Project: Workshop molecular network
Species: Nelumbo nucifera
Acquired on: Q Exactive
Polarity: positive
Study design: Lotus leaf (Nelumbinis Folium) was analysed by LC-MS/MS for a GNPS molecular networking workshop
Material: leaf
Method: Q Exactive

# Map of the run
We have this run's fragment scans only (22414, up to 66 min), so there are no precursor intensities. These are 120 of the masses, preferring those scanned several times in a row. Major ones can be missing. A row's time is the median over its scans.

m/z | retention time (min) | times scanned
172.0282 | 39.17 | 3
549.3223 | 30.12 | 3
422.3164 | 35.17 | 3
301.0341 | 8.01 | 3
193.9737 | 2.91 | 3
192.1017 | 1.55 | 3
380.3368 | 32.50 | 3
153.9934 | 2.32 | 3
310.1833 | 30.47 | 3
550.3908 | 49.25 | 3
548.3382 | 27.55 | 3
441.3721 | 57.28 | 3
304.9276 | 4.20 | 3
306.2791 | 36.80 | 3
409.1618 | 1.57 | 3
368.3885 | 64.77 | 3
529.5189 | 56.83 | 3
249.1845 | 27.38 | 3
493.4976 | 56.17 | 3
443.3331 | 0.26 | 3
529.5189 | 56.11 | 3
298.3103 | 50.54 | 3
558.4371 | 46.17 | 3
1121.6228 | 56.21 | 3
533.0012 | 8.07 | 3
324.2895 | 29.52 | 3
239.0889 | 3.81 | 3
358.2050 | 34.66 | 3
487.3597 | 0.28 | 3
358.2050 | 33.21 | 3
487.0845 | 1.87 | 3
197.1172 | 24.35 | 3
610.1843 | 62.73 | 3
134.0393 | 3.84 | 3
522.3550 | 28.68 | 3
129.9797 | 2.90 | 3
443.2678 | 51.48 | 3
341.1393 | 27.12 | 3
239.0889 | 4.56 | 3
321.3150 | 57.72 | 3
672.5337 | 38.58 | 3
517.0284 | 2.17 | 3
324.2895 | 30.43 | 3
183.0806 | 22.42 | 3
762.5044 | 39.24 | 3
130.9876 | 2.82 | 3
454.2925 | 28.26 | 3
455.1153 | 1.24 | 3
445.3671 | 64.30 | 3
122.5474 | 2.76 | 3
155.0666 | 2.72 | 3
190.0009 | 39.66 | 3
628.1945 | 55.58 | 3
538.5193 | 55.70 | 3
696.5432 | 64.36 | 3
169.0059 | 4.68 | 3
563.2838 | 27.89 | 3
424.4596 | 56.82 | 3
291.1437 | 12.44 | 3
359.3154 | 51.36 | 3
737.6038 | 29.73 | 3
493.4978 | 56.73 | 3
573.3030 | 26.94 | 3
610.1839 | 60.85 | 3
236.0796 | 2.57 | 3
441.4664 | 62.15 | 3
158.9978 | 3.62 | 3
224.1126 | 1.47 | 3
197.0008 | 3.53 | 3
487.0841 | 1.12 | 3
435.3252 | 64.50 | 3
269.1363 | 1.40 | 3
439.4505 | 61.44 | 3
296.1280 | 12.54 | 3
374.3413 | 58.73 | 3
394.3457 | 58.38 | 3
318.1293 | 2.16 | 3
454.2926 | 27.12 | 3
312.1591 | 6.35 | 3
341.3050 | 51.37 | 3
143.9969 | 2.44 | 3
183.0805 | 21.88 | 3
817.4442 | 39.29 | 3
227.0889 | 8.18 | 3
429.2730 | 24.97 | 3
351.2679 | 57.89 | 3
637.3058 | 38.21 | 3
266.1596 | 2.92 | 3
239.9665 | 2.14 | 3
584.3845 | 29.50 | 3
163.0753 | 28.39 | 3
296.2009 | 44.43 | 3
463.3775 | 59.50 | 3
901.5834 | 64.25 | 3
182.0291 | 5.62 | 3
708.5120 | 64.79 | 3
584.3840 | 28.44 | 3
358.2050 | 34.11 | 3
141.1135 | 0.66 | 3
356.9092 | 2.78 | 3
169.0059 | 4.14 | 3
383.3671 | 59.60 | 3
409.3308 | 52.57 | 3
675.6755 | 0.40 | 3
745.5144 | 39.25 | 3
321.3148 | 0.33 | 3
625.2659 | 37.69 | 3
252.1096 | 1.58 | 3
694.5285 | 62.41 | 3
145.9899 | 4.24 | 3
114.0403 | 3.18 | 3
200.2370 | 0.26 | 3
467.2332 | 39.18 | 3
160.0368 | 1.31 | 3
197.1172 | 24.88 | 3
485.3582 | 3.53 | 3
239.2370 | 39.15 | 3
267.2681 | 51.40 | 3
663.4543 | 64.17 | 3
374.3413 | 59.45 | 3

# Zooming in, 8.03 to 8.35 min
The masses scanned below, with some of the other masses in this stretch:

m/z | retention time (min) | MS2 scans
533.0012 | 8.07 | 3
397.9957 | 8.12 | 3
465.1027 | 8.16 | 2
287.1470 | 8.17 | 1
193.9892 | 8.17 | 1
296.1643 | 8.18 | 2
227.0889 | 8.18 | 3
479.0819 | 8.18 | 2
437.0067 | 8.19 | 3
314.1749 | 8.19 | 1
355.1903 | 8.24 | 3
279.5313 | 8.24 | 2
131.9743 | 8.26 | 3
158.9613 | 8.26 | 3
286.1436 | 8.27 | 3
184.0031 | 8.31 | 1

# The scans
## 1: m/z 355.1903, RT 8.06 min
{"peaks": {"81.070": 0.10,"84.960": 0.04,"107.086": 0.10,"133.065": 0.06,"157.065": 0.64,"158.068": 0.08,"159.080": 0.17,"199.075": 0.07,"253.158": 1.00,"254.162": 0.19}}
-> Likely formula C22H26O4 ([M+H]+, ion C22H27O4+). Estimated probability 0.98. Class: Steroids and steroid derivatives.
Fragment ions: 81.070 C6H9+ | 107.086 C8H11+ | 133.065 C9H9O+ | 157.065 C11H9O+ (C11H18O3 lost) | 159.080 C11H11O+ (C11H16O3 lost) | 199.075 C13H11O2+ (C9H16O2 lost) | 253.158 C18H21O+ (C4H6O3 lost)
Ranked candidates for C22H26O4 [M+H]+: CC(=O)Oc1ccc2c(c1)CCC1C2=CCC2(C)C(OC(C)=O)CCC12, p=0.37 | not listed, p=0.63

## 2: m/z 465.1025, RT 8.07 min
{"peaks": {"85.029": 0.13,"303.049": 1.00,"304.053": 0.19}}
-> Composition C21H21O12+; not identified further. Estimated probability 1.00. Class: Flavonoids.
Fragment ions: 85.029 C4H5O2+ | 303.049 C15H11O7+ (C6H10O5 lost)

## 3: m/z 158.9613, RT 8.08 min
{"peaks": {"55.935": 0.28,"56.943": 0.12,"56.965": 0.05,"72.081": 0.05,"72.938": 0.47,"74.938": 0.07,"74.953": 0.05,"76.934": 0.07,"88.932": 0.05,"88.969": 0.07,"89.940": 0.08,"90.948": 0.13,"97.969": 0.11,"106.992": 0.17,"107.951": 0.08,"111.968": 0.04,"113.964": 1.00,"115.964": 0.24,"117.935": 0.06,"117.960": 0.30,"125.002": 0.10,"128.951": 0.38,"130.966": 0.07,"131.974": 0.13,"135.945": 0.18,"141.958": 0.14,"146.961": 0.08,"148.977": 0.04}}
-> Likely salt cluster ion. Estimated probability 0.80.

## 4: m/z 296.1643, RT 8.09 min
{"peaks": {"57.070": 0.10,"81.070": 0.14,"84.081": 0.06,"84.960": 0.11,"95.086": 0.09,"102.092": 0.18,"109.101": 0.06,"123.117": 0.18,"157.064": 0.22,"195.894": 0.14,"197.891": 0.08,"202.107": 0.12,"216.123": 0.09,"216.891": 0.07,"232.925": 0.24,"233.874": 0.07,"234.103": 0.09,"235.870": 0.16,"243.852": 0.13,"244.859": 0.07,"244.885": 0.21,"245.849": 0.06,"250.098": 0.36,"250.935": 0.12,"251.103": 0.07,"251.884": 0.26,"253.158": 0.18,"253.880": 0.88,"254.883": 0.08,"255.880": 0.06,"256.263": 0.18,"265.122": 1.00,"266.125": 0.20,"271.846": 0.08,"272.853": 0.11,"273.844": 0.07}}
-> Likely formula C19H21NO2 ([M+H]+, ion C19H22NO2+). Much of the strong signal is not assigned to this ion.

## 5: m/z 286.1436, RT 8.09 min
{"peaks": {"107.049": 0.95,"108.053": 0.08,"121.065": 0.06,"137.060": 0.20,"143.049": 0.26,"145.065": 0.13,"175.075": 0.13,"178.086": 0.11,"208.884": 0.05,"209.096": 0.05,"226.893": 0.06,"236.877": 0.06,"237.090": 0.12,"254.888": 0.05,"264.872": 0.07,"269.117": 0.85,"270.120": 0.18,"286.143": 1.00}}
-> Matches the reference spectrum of Coclaurine. Formula C17H19NO3, ion [M+H]+, structure c1(O)ccc(CC2NCCc3cc(OC)c(O)cc32)cc1.
Fragment ions: 107.049 C7H7O+ hydroxybenzyl | 121.065 C8H9O+ (C9H11NO2 lost) | 137.060 C8H9O2+ (C9H11NO lost) | 143.049 C10H7O+ (C7H13NO2 lost) | 145.065 C10H9O+ (C7H11NO2 lost) | 175.075 C11H11O2+ (C6H9NO lost) | 178.086 C10H12NO2+ (C7H8O lost) | 209.096 C15H13O+ (C2H7NO2 lost) | 237.090 C16H13O2+ | 269.117 C17H17O3+ (NH3 lost) | 286.143 C17H20NO3+ (precursor)

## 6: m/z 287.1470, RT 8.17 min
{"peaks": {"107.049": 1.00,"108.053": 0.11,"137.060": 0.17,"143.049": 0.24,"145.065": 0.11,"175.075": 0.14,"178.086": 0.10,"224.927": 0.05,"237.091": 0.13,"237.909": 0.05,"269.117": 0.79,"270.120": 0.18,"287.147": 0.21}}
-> Composition C17H20NO3+; not identified further. What was isolated is the M+1 isotope of that ion. Estimated probability 0.95.

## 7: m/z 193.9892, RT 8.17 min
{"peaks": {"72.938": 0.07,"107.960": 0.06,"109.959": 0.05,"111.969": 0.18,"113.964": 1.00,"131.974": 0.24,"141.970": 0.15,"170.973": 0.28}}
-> Likely inorganic or metal-containing ion. Estimated probability 0.80.

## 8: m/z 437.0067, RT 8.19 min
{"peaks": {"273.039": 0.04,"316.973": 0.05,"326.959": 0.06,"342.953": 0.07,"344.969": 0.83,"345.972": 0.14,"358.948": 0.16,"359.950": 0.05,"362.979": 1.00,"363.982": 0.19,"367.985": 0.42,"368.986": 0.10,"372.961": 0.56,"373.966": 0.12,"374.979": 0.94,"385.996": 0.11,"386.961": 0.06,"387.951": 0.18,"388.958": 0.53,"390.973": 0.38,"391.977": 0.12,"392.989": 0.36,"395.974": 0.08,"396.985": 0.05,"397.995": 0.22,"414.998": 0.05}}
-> Likely inorganic or metal-containing ion. Estimated probability 0.80.

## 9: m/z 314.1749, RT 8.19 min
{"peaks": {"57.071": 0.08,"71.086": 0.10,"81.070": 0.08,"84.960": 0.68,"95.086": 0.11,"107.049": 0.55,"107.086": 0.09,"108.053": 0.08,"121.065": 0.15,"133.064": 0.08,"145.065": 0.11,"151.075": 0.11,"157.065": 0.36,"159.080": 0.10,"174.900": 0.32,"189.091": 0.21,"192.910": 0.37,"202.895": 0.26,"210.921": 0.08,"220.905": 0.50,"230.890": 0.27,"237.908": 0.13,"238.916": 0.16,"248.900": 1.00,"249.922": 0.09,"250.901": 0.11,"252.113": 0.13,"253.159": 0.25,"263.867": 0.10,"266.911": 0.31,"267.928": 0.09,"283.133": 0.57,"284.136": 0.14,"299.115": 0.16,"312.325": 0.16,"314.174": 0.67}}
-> Composition C19H24NO3+; not identified further. This ion alone may not settle the call. Much of the strong signal is not assigned to this ion.

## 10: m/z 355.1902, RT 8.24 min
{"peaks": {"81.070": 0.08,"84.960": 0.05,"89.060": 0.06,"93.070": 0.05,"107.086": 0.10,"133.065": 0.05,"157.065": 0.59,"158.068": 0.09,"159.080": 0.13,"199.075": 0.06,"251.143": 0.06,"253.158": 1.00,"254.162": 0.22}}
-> Likely formula C22H26O4 ([M+H]+, ion C22H27O4+). Estimated probability 0.98. Class: Steroids and steroid derivatives.
Fragment ions: 81.070 C6H9+ | 93.070 C7H9+ | 107.086 C8H11+ | 133.065 C9H9O+ | 157.065 C11H9O+ (C11H18O3 lost) | 159.080 C11H11O+ (C11H16O3 lost) | 251.143 C18H19O+ (C4H8O3 lost) | 253.158 C18H21O+ (C4H6O3 lost)
Ranked candidates for C22H26O4 [M+H]+: CC(=O)Oc1ccc2c(c1)CCC1C2=CCC2(C)C(OC(C)=O)CCC12, p=0.37 | not listed, p=0.63

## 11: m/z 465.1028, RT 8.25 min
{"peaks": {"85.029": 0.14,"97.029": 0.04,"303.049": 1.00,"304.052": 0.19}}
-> Composition C21H21O12+; not identified further.

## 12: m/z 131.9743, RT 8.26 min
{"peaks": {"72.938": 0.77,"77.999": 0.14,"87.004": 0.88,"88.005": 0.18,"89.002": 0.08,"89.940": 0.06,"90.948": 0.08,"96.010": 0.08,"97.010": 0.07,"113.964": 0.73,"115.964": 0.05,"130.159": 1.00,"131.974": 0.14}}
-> Reads as iron adduct ion (FeC2H6NO2+). Estimated probability 0.97.

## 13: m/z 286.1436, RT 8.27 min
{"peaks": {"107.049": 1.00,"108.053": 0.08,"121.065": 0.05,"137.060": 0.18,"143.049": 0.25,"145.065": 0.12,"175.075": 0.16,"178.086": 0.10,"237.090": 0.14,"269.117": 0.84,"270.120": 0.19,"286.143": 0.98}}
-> Level 2: Coclaurine | C17H19NO3 | [M+H]+ | COc1cc2c(cc1O)C(Cc1ccc(O)cc1)NCC2. Belongs to Organoheterocyclic compounds / Isoquinolines and derivatives.
Fragment ions: 107.049 C7H7O+ hydroxybenzyl | 121.065 C8H9O+ (C9H11NO2 lost) | 137.060 C8H9O2+ (C9H11NO lost) | 143.049 C10H7O+ (C7H13NO2 lost) | 145.065 C10H9O+ (C7H11NO2 lost) | 175.075 C11H11O2+ (C6H9NO lost) | 178.086 C10H12NO2+ (C7H8O lost) | 237.090 C16H13O2+ | 269.117 C17H17O3+ (NH3 lost) | 286.143 C17H20NO3+ (precursor)

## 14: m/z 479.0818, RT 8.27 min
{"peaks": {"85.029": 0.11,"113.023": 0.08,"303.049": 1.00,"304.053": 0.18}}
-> Quercetin-3-O-glucuronide, O=C(O)C1OC(Oc2c(-c3ccc(O)c(O)c3)oc3cc(O)cc(O)c3c2=O)C(O)C(O)C1O or a close isomer (C21H18O13, [M+H]+). Estimated probability 0.92. Class: Flavonoids.
Fragment ions: 85.029 C4H5O2+ | 113.023 C5H5O3+ | 303.049 C15H11O7+ (C6H8O6 lost)
Ranked candidates for C21H18O13 [M+H]+: Quercetin-3-O-glucuronide, O=C(O)C1OC(Oc2c(-c3ccc(O)c(O)c3)oc3cc(O)cc(O)c3c2=O)C(O)C(O)C1O, p=0.43 | not listed, p=0.57

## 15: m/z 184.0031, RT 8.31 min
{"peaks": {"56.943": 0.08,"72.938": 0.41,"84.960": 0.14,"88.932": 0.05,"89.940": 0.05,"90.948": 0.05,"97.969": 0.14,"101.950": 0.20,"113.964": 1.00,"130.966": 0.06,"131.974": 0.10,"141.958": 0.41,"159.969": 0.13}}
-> Likely inorganic or metal-containing ion. Estimated probability 0.80.

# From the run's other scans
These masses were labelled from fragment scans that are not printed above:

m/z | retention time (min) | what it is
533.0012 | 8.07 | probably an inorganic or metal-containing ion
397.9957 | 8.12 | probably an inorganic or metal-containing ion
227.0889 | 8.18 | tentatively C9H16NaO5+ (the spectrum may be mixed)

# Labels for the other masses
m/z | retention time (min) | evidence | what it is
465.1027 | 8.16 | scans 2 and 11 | C21H21O12+
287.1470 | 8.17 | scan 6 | perhaps an isotope peak of C17H20NO3+
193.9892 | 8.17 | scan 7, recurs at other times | probably an inorganic or metal-containing ion (perhaps background, or a peak's tail)
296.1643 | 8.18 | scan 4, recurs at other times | probably C19H21NO2 [M+H]+ (the spectrum may be mixed) (perhaps background, or a peak's tail)
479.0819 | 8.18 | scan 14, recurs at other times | Quercetin-3-O-glucuronide or an isomer, C21H18O13 [M+H]+ (perhaps background, or a peak's tail)
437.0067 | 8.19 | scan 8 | probably an inorganic or metal-containing ion
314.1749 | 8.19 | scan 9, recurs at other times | probably C19H24NO3+ (the spectrum may be mixed) (perhaps background, or a peak's tail)
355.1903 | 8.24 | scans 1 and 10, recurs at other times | probably C22H26O4 [M+H]+ (perhaps background, or a peak's tail)
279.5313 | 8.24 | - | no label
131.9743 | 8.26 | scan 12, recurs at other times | probably an iron adduct ion (perhaps background, or a peak's tail)
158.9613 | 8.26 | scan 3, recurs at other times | probably a salt cluster ion (perhaps background, or a peak's tail)
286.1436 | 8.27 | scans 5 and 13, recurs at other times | putatively Coclaurine, C17H19NO3 [M+H]+ (perhaps background, or a peak's tail)
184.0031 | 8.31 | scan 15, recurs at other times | probably an inorganic or metal-containing ion (perhaps background, or a peak's tail)